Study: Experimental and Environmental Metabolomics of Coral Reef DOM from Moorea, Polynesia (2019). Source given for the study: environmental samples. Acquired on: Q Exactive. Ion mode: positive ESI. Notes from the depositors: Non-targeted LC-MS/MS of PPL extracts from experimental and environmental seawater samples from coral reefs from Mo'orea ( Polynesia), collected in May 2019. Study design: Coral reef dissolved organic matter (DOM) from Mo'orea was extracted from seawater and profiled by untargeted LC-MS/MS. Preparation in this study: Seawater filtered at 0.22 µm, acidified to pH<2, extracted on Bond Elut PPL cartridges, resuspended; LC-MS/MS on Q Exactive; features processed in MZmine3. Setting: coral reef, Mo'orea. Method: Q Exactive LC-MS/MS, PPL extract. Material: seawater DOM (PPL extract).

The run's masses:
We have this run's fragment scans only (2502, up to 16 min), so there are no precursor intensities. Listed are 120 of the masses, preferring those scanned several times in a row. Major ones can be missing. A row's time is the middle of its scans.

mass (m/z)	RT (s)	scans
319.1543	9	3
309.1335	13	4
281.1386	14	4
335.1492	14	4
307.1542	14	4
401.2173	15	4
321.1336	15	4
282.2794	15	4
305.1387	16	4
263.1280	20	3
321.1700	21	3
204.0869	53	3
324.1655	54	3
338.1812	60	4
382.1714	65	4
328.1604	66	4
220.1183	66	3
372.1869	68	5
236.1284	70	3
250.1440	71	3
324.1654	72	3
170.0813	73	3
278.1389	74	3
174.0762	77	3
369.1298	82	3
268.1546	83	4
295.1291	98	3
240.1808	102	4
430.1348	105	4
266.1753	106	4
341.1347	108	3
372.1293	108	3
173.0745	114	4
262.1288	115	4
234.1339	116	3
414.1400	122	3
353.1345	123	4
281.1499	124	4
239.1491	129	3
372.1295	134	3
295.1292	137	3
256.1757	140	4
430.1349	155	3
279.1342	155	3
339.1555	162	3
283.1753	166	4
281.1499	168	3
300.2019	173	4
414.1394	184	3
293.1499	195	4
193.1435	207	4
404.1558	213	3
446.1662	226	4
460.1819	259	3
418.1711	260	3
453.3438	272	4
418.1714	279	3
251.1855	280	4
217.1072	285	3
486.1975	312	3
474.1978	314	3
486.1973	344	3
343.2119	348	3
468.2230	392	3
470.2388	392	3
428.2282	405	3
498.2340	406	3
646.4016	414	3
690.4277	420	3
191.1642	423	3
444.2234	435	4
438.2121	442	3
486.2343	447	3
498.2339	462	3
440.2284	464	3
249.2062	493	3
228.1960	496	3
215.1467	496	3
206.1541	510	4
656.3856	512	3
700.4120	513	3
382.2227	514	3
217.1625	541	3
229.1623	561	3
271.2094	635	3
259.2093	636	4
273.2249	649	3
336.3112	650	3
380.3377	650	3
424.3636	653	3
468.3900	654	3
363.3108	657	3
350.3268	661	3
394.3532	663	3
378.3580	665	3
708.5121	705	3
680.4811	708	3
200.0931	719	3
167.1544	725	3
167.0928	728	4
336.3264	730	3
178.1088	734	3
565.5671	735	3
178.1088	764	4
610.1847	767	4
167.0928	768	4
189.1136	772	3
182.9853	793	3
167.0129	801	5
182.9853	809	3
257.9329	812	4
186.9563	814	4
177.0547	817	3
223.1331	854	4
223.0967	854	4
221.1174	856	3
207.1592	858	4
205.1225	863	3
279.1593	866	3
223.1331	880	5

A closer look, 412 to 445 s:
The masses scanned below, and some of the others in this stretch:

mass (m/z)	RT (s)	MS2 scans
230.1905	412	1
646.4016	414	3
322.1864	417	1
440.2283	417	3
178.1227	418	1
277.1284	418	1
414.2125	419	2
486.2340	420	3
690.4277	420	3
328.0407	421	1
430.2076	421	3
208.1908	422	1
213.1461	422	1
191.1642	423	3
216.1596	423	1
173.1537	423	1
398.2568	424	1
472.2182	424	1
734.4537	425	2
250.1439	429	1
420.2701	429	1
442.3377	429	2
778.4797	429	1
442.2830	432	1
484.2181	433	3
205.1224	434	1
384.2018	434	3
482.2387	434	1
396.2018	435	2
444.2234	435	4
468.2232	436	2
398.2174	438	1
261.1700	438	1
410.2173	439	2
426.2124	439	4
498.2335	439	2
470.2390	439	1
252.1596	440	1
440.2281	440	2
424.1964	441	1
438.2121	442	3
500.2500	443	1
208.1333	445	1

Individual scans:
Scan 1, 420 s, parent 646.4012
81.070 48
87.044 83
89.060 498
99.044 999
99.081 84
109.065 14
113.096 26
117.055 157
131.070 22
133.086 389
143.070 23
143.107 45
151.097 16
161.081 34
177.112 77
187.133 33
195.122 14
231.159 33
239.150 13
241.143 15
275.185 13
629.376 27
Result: Likely formula C29H56O14 ([M+NH4]+, ion C29H60NO14+). Estimated probability 0.99.
Assigned peaks:
  177.112 = C8H17O4+
  143.107 = C8H15O2+
  133.086 = C6H13O3+
  117.055 = C5H9O3+
  99.081 = C6H11O+
  99.044 = C5H7O2+
  89.060 = C4H9O2+
  87.044 = C4H7O2+
  81.070 = C6H9+
Chance of each structure for C29H56O14 [M+NH4]+:
  C#CCOCCOCCOCCOCCOCCOCCOCCOCCOCCOCCOCCOCCOCCO: 21%
  something else: 79%

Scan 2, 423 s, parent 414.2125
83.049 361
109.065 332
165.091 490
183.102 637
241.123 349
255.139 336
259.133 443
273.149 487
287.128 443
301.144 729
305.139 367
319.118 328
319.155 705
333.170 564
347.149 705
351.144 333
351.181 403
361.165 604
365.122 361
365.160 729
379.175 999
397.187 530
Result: Likely formula C20H28O8 ([M+NH4]+, ion C20H32NO8+). Estimated probability 0.96.
Assigned peaks:
  397.187 = C20H29O8+ loss of NH3
  379.175 = C20H27O7+ loss of H2O + NH3
  365.160 = C19H25O7+
  361.165 = C20H25O6+ loss of 2 H2O + NH3
  351.181 = C19H27O6+ loss of CH5NO2
  351.144 = C18H23O7+
  347.149 = C19H23O6+
  333.170 = C19H25O5+
  319.155 = C18H23O5+
  319.118 = C17H19O6+
  305.139 = C17H21O5+
  301.144 = C18H21O4+
  287.128 = C17H19O4+
  273.149 = C17H21O3+
  255.139 = C17H19O2+
  183.102 = C10H15O3+
  165.091 = C10H13O2+
  109.065 = C7H9O+
  83.049 = C5H7O+

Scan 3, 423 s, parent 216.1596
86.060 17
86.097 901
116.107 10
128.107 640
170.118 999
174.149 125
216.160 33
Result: Ethyl 3-(N-butylacetamido)propionate, CCCCN(CCC(=O)OCC)C(C)=O; C11H21NO3, [M+H]+. No standard was run. Estimated probability 0.96.
Assigned peaks:
  216.160 = C11H22NO3+ precursor
  174.149 = C9H20NO2+ loss of C2H2O
  170.118 = C9H16NO2+ loss of C2H6O
  128.107 = C7H14NO+ from *CN(CCCC)C(C)=O
  86.097 = C5H12N+
Chance of each structure for C11H21NO3 [M+H]+:
  Ethyl 3-(N-butylacetamido)propionate, CCCCN(CCC(=O)OCC)C(C)=O: 96%
  something else: 4%

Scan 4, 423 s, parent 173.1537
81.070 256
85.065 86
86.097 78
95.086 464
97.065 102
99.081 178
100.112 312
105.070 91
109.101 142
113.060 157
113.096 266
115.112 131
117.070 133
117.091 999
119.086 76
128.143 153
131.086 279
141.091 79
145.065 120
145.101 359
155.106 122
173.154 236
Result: Likely formula C10H20O2 ([M+H]+, ion C10H21O2+). Estimated probability 0.94.
Assigned peaks:
  173.154 = C10H21O2+ precursor
  117.091 = C6H13O2+ loss of C4H8
  115.112 = C7H15O+ loss of C3H6O
  113.096 = C7H13O+ loss of C3H8O
  109.101 = C8H13+
  99.081 = C6H11O+ loss of C4H10O
  95.086 = C7H11+
  85.065 = C5H9O+ loss of C5H12O
  81.070 = C6H9+

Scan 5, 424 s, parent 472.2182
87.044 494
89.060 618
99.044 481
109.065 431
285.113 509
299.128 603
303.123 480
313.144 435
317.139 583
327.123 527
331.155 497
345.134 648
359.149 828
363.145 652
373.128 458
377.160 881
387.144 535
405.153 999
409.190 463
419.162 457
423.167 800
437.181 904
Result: Likely formula C22H30O10 ([M+NH4]+, ion C22H34NO10+). Estimated probability 0.95.
Assigned peaks:
  437.181 = C22H29O9+ loss of H2O + NH3
  387.144 = C21H23O7+
  377.160 = C20H25O7+
  373.128 = C20H21O7+
  363.145 = C19H23O7+
  359.149 = C20H23O6+
  345.134 = C19H21O6+
  331.155 = C19H23O5+
  327.123 = C19H19O5+
  313.144 = C19H21O4+
  109.065 = C7H9O+
  99.044 = C5H7O2+
  89.060 = C4H9O2+
  87.044 = C4H7O2+

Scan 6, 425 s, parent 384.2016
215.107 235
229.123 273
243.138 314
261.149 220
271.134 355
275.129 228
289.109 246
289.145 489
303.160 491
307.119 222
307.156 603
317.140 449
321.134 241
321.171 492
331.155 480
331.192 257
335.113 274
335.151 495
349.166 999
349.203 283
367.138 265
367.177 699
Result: Likely formula C19H26O7 ([M+NH4]+, ion C19H30NO7+).

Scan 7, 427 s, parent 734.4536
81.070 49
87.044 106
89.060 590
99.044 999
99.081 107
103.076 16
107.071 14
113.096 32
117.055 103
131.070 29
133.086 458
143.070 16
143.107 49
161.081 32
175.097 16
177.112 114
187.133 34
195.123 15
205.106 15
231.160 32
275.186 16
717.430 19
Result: Likely formula C33H64O16 ([M+NH4]+, ion C33H68NO16+). Estimated probability 0.97.
Assigned peaks:
  177.112 = C8H17O4+
  143.107 = C8H15O2+
  133.086 = C6H13O3+
  117.055 = C5H9O3+
  99.081 = C6H11O+
  99.044 = C5H7O2+
  89.060 = C4H9O2+
  87.044 = C4H7O2+
  81.070 = C6H9+

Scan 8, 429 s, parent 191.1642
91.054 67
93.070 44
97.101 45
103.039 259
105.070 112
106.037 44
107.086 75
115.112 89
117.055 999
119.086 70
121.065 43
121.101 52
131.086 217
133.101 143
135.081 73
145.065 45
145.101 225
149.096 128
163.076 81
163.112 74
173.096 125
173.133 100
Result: Best ion formula, uncertain: C10H23O3+.

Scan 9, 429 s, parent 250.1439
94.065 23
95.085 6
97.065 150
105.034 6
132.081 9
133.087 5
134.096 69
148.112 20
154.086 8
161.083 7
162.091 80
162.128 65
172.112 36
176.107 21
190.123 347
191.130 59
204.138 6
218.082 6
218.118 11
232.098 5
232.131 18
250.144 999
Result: Ion formula C14H20NO3+; adduct and structure open. Estimated probability 1.00.
Assigned peaks:
  250.144 = C14H20NO3+ precursor
  191.130 = C12H17NO+•
  190.123 = C12H16NO+ loss of C2H4O2
  176.107 = C11H14NO+ loss of C3H6O2
  172.112 = C12H14N+ loss of C2H6O3
  162.128 = C11H16N+ loss of C3H4O3
  162.091 = C10H12NO+ loss of C4H8O2
  148.112 = C10H14N+
  134.096 = C9H12N+
  97.065 = C6H9O+
  94.065 = C6H8N+

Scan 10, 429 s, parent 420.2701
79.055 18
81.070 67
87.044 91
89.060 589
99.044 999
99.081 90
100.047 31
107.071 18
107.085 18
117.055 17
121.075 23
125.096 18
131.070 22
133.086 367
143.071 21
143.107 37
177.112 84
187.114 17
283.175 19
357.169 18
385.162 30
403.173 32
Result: Low-mass fragments fit 133.086 C6H13O3+, 99.081 C6H11O+, 99.044 C5H7O2+, 89.060 C4H9O2+, 87.044 C4H7O2+, 81.070 C6H9+. Formula candidates: C19H38N3O7+ 0.10. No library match.

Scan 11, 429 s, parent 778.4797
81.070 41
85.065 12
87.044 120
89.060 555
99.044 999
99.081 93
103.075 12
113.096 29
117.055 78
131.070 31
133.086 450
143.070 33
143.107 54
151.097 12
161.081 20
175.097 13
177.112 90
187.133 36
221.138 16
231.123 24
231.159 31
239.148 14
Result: Likely formula C35H68O17 ([M+NH4]+, ion C35H72NO17+). Estimated probability 0.99.
Assigned peaks:
  177.112 = C8H17O4+
  143.107 = C8H15O2+
  133.086 = C6H13O3+
  117.055 = C5H9O3+
  99.081 = C6H11O+
  99.044 = C5H7O2+
  89.060 = C4H9O2+
  87.044 = C4H7O2+
  81.070 = C6H9+
Chance of each structure for C35H68O17 [M+NH4]+:
  C#CCOCCOCCOCCOCCOCCOCCOCCOCCOCCOCCOCCOCCOCCOCCOCCOCCO: 16%
  something else: 84%

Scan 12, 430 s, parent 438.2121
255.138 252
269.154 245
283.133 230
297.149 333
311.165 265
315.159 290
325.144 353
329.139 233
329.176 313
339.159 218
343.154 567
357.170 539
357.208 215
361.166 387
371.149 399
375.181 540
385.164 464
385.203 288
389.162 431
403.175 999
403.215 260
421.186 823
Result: Likely formula C22H28O8 ([M+NH4]+, ion C22H32NO8+). Estimated probability 0.97.
Assigned peaks:
  421.186 = C22H29O8+ loss of NH3
  403.175 = C22H27O7+ loss of H2O + NH3
  385.164 = C22H25O6+ loss of 2 H2O + NH3
  375.181 = C21H27O6+ loss of CH5NO2
  371.149 = C21H23O6+
  361.166 = C20H25O6+ loss of C2H7NO2
  357.170 = C21H25O5+
  343.154 = C20H23O5+
  339.159 = C21H23O4+
  329.176 = C20H25O4+
  329.139 = C19H21O5+
  325.144 = C20H21O4+
  315.159 = C19H23O4+
  311.165 = C20H23O3+
  297.149 = C19H21O3+
  269.154 = C18H21O2+
  255.138 = C17H19O2+

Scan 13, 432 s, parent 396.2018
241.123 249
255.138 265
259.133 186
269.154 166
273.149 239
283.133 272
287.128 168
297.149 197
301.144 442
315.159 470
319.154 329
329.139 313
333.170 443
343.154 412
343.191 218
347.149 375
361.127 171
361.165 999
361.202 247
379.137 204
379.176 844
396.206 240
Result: Likely formula C20H26O7 ([M+NH4]+, ion C20H30NO7+). Estimated probability 0.96.
Assigned peaks:
  396.206 = C20H30NO7+ precursor
  379.176 = C20H27O7+ loss of NH3
  361.165 = C20H25O6+ loss of H2O + NH3
  347.149 = C19H23O6+
  343.154 = C20H23O5+ loss of 2 H2O + NH3
  333.170 = C19H25O5+ loss of CH5NO2
  329.139 = C19H21O5+
  319.154 = C18H23O5+ loss of C2H7NO2
  315.159 = C19H23O4+
  301.144 = C18H21O4+
  297.149 = C19H21O3+
  287.128 = C17H19O4+
  283.133 = C18H19O3+
  273.149 = C17H21O3+
  269.154 = C18H21O2+
  259.133 = C16H19O3+
  255.138 = C17H19O2+

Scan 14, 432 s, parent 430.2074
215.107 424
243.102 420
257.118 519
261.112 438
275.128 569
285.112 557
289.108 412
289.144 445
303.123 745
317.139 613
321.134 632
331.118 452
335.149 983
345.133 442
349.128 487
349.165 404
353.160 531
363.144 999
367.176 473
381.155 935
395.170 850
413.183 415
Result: Likely formula C20H28O9 ([M+NH4]+, ion C20H32NO9+). Estimated probability 0.98.
Assigned peaks:
  395.170 = C20H27O8+ loss of H2O + NH3
  381.155 = C19H25O8+
  367.176 = C19H27O7+ loss of CH5NO2
  363.144 = C19H23O7+
  353.160 = C18H25O7+ loss of C2H7NO2
  349.165 = C19H25O6+
  349.128 = C18H21O7+
  345.133 = C19H21O6+
  335.149 = C18H23O6+
  331.118 = C18H19O6+
  321.134 = C17H21O6+
  317.139 = C18H21O5+
  303.123 = C17H19O5+
  289.144 = C17H21O4+
  285.112 = C17H17O4+
  215.107 = C14H15O2+

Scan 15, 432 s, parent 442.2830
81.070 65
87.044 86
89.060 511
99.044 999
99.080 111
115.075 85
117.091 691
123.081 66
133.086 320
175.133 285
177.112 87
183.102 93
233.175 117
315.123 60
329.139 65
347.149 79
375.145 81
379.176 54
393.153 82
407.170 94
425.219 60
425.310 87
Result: Low-mass fragments fit 133.086 C6H13O3+, 123.081 C8H11O+, 117.091 C6H13O2+, 115.075 C6H11O2+, 99.080 C6H11O+, 99.044 C5H7O2+, 89.060 C4H9O2+, 87.044 C4H7O2+, 81.070 C6H9+. Formula: undetermined. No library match.

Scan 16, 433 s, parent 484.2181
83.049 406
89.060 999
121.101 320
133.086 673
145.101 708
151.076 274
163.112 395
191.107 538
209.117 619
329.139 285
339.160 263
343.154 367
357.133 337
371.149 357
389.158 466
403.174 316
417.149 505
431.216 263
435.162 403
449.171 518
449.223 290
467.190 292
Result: Ion formula C23H34NO10+; adduct and structure open. Estimated probability 0.99.
Assigned peaks:
  431.216 = C20H33NO9+•
  371.149 = C21H23O6+
  357.133 = C20H21O6+
  343.154 = C20H23O5+
  339.160 = C21H23O4+
  209.117 = C12H17O3+
  191.107 = C12H15O2+
  163.112 = C11H15O+
  151.076 = C9H11O2+
  145.101 = C11H13+
  133.086 = C6H13O3+
  121.101 = C9H13+
  89.060 = C4H9O2+
  83.049 = C5H7O+

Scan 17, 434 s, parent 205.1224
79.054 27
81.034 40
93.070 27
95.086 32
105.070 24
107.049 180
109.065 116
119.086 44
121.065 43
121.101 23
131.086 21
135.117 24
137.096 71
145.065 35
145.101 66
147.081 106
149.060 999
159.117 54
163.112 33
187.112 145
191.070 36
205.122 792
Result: Ion formula C13H17O2+; adduct and structure open. Estimated probability 1.00.
Assigned peaks:
  205.122 = C13H17O2+ precursor
  187.112 = C13H15O+ loss of H2O
  159.117 = C12H15+ loss of CH2O2
  149.060 = C9H9O2+ loss of C4H8
  147.081 = C10H11O+ loss of C3H6O
  145.101 = C11H13+ loss of C2H4O2
  137.096 = C9H13O+ loss of C4H4O
  121.065 = C8H9O+ loss of C5H8O
  119.086 = C9H11+ loss of C4H6O2
  109.065 = C7H9O+ loss of C6H8O
  107.049 = C7H7O+ loss of C6H10O
  81.034 = C5H5O+

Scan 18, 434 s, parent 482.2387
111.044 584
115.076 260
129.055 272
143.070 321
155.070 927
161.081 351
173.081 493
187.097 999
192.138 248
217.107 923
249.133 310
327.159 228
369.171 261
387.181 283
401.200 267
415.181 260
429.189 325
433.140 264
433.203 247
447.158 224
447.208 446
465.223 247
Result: Ion formula C24H36NO9+; adduct and structure open. Estimated probability 0.91.
Assigned peaks:
  387.181 = C22H27O6+
  369.171 = C22H25O5+
  249.133 = C11H21O6+
  217.107 = C10H17O5+
  192.138 = C12H18NO+
  187.097 = C9H15O4+
  173.081 = C8H13O4+
  161.081 = C7H13O4+
  155.070 = C8H11O3+
  143.070 = C7H11O3+
  129.055 = C6H9O3+
  115.076 = C6H11O2+
  111.044 = C6H7O2+

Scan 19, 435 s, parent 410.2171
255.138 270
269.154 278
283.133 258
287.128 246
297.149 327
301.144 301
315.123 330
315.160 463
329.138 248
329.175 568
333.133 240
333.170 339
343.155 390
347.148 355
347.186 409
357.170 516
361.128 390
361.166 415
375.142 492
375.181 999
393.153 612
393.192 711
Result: Likely formula C21H28O7 ([M+NH4]+, ion C21H32NO7+). Estimated probability 0.96.
Assigned peaks:
  393.192 = C21H29O7+ loss of NH3
  375.181 = C21H27O6+ loss of H2O + NH3
  361.166 = C20H25O6+
  357.170 = C21H25O5+ loss of 2 H2O + NH3
  347.186 = C20H27O5+ loss of CH5NO2
  347.148 = C19H23O6+
  343.155 = C20H23O5+
  333.170 = C19H25O5+ loss of C2H7NO2
  333.133 = C18H21O6+
  329.175 = C20H25O4+
  329.138 = C19H21O5+
  315.160 = C19H23O4+
  315.123 = C18H19O5+
  301.144 = C18H21O4+
  297.149 = C19H21O3+
  283.133 = C18H19O3+
  269.154 = C18H21O2+

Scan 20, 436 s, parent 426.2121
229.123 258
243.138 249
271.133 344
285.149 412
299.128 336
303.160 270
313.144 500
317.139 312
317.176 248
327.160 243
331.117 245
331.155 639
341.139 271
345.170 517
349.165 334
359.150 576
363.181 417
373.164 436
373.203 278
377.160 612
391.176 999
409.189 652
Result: Likely formula C21H28O8 ([M+NH4]+, ion C21H32NO8+). Estimated probability 0.97.
Assigned peaks:
  391.176 = C21H27O7+ loss of H2O + NH3
  377.160 = C20H25O7+
  373.164 = C21H25O6+ loss of 2 H2O + NH3
  363.181 = C20H27O6+ loss of CH5NO2
  359.150 = C20H23O6+
  349.165 = C19H25O6+ loss of C2H7NO2
  345.170 = C20H25O5+
  341.139 = C20H21O5+
  331.155 = C19H23O5+
  331.117 = C18H19O6+
  327.160 = C20H23O4+
  317.176 = C19H25O4+
  317.139 = C18H21O5+
  313.144 = C19H21O4+
  303.160 = C18H23O4+
  299.128 = C18H19O4+
  285.149 = C18H21O3+
  243.138 = C16H19O2+
  229.123 = C15H17O2+

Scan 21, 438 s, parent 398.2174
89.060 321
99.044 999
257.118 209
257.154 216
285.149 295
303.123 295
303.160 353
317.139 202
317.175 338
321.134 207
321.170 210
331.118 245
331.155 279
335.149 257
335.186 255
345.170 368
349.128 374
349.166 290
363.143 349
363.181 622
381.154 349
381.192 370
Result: Likely formula C20H28O7 ([M+NH4]+, ion C20H32NO7+). Estimated probability 0.96.
Assigned peaks:
  381.192 = C20H29O7+ loss of NH3
  363.181 = C20H27O6+ loss of H2O + NH3
  349.166 = C19H25O6+
  345.170 = C20H25O5+ loss of 2 H2O + NH3
  335.186 = C19H27O5+ loss of CH5NO2
  335.149 = C18H23O6+
  331.155 = C19H23O5+
  321.170 = C18H25O5+ loss of C2H7NO2
  321.134 = C17H21O6+
  317.175 = C19H25O4+
  317.139 = C18H21O5+
  303.160 = C18H23O4+
  303.123 = C17H19O5+
  285.149 = C18H21O3+
  257.154 = C17H21O2+
  99.044 = C5H7O2+
  89.060 = C4H9O2+

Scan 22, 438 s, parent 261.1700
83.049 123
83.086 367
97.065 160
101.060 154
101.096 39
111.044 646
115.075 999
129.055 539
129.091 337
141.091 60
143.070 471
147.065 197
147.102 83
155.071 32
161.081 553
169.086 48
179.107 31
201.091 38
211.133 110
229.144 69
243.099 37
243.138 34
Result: Likely formula C13H24O5 ([M+H]+, ion C13H25O5+). Estimated probability 0.99.
Assigned peaks:
  229.144 = C12H21O4+ loss of CH4O
  211.133 = C12H19O3+
  161.081 = C7H13O4+
  147.102 = C7H15O3+
  147.065 = C6H11O4+
  143.070 = C7H11O3+
  141.091 = C8H13O2+
  129.091 = C7H13O2+
  129.055 = C6H9O3+
  115.075 = C6H11O2+
  111.044 = C6H7O2+
  101.060 = C5H9O2+
  97.065 = C6H9O+
  83.086 = C6H11+
  83.049 = C5H7O+
Chance of each structure for C13H24O5 [M+H]+:
  6-O-(6-hydroxyhexyl) 1-O-methyl hexanedioate, COC(=O)CCCCC(=O)OCCCCCCO: 10%
  something else: 90%

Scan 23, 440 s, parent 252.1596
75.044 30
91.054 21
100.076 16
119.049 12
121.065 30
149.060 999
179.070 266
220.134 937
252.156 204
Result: Likely formula C14H21NO3 ([M+H]+, ion C14H22NO3+). Estimated probability 1.00.
Assigned peaks:
  220.134 = C13H18NO2+ loss of CH4O
  179.070 = C10H11O3+ loss of C4H11N
  149.060 = C9H9O2+
Chance of each structure for C14H21NO3 [M+H]+:
  CCN(CC)C(=O)c1cccc(C(OC)OC)c1 (in silico): 14%
  N,N-diethyl-4-methoxy-3-(methoxymethyl)benzamide, CCN(CC)C(=O)c1ccc(OC)c(COC)c1: 4%
  something else: 82%

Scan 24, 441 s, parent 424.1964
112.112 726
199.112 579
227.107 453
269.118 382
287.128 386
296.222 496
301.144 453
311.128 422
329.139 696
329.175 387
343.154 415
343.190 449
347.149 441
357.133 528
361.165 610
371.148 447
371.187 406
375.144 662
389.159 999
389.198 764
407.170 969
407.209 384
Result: Ion formula C21H30NO8+; adduct and structure open. Estimated probability 0.99.
Assigned peaks:
  407.170 = C21H27O8+ loss of NH3
  389.159 = C21H25O7+ loss of H2O + NH3
  375.144 = C20H23O7+
  361.165 = C20H25O6+ loss of CH5NO2
  357.133 = C20H21O6+
  347.149 = C19H23O6+ loss of C2H7NO2
  343.154 = C20H23O5+
  329.175 = C20H25O4+ loss of CH5NO4
  329.139 = C19H21O5+
  311.128 = C19H19O4+
  301.144 = C18H21O4+
  287.128 = C17H19O4+
  227.107 = C15H15O2+
  199.112 = C14H15O+

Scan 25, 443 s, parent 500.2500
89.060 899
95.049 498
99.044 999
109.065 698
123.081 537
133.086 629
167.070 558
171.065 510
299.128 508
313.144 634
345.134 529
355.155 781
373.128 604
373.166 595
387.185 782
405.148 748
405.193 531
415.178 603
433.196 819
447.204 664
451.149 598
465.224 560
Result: Ion formula C24H38NO10+; adduct and structure open. A better scan would help confirm this.

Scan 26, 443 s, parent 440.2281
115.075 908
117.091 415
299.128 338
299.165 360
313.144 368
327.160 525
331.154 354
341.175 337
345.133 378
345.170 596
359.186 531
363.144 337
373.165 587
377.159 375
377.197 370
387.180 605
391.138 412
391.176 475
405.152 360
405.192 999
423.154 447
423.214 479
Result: Likely formula C22H30O8 ([M+NH4]+, ion C22H34NO8+). Estimated probability 0.97.
Assigned peaks:
  405.192 = C22H29O7+ loss of H2O + NH3
  391.176 = C21H27O7+
  387.180 = C22H27O6+ loss of 2 H2O + NH3
  377.197 = C21H29O6+ loss of CH5NO2
  377.159 = C20H25O7+
  373.165 = C21H25O6+
  363.144 = C19H23O7+
  359.186 = C21H27O5+
  345.170 = C20H25O5+
  345.133 = C19H21O6+
  341.175 = C21H25O4+
  331.154 = C19H23O5+
  327.160 = C20H23O4+
  313.144 = C19H21O4+
  299.165 = C19H23O3+
  117.091 = C6H13O2+
  115.075 = C6H11O2+

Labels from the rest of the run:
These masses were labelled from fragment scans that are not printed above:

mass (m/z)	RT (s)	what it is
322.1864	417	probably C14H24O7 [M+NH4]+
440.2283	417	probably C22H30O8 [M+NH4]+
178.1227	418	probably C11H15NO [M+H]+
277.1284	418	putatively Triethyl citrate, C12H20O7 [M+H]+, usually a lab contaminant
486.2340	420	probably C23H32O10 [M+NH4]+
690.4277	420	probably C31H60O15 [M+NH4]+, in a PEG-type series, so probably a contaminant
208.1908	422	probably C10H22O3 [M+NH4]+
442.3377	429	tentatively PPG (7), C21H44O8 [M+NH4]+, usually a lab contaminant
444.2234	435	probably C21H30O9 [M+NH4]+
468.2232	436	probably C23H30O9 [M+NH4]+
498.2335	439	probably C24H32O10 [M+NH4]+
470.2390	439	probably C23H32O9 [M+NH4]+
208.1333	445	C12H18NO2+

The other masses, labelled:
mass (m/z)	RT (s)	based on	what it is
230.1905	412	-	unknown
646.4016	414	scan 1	probably C29H56O14 [M+NH4]+, in a PEG-type series, so probably a contaminant
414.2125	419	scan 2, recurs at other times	probably C20H28O8 [M+NH4]+ (perhaps background, or a peak's tail)
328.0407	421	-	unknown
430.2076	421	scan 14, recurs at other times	probably C20H28O9 [M+NH4]+ (perhaps background, or a peak's tail)
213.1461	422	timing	probably [M+Na]+ of the molecule that gives 208.1908 (C10H22O3)
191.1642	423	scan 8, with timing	probably [M+H]+ of the molecule that gives 208.1908 (C10H22O3)
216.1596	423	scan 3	Ethyl 3-(N-butylacetamido)propionate, C11H21NO3 [M+H]+
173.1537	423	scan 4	probably C10H20O2 [M+H]+
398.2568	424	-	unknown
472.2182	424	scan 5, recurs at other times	probably C22H30O10 [M+NH4]+ (perhaps background, or a peak's tail)
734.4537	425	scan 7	probably C33H64O16 [M+NH4]+, in a PEG-type series, so probably a contaminant
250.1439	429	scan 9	C14H20NO3+
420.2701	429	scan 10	unknown
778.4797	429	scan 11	probably C35H68O17 [M+NH4]+, in a PEG-type series, so probably a contaminant
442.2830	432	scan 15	unknown
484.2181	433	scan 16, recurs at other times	C23H34NO10+ (perhaps background, or a peak's tail)
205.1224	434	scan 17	C13H17O2+
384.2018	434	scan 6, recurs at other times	probably C19H26O7 [M+NH4]+ (perhaps background, or a peak's tail)
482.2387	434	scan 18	C24H36NO9+
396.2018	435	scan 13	probably C20H26O7 [M+NH4]+
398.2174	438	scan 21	probably C20H28O7 [M+NH4]+
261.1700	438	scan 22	probably C13H24O5 [M+H]+
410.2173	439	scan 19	probably C21H28O7 [M+NH4]+
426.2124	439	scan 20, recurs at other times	probably C21H28O8 [M+NH4]+ (perhaps background, or a peak's tail)
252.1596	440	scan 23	probably C14H21NO3 [M+H]+
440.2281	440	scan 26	probably C22H30O8 [M+NH4]+
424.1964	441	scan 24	C21H30NO8+
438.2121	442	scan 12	probably C22H28O8 [M+NH4]+
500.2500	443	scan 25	probably C24H38NO10+

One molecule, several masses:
- At 422 s, 3 masses probably come from one molecule, C10H22O3: 208.1908 [M+NH4]+, 191.1642 [M+H]+ and 213.1461 [M+Na]+.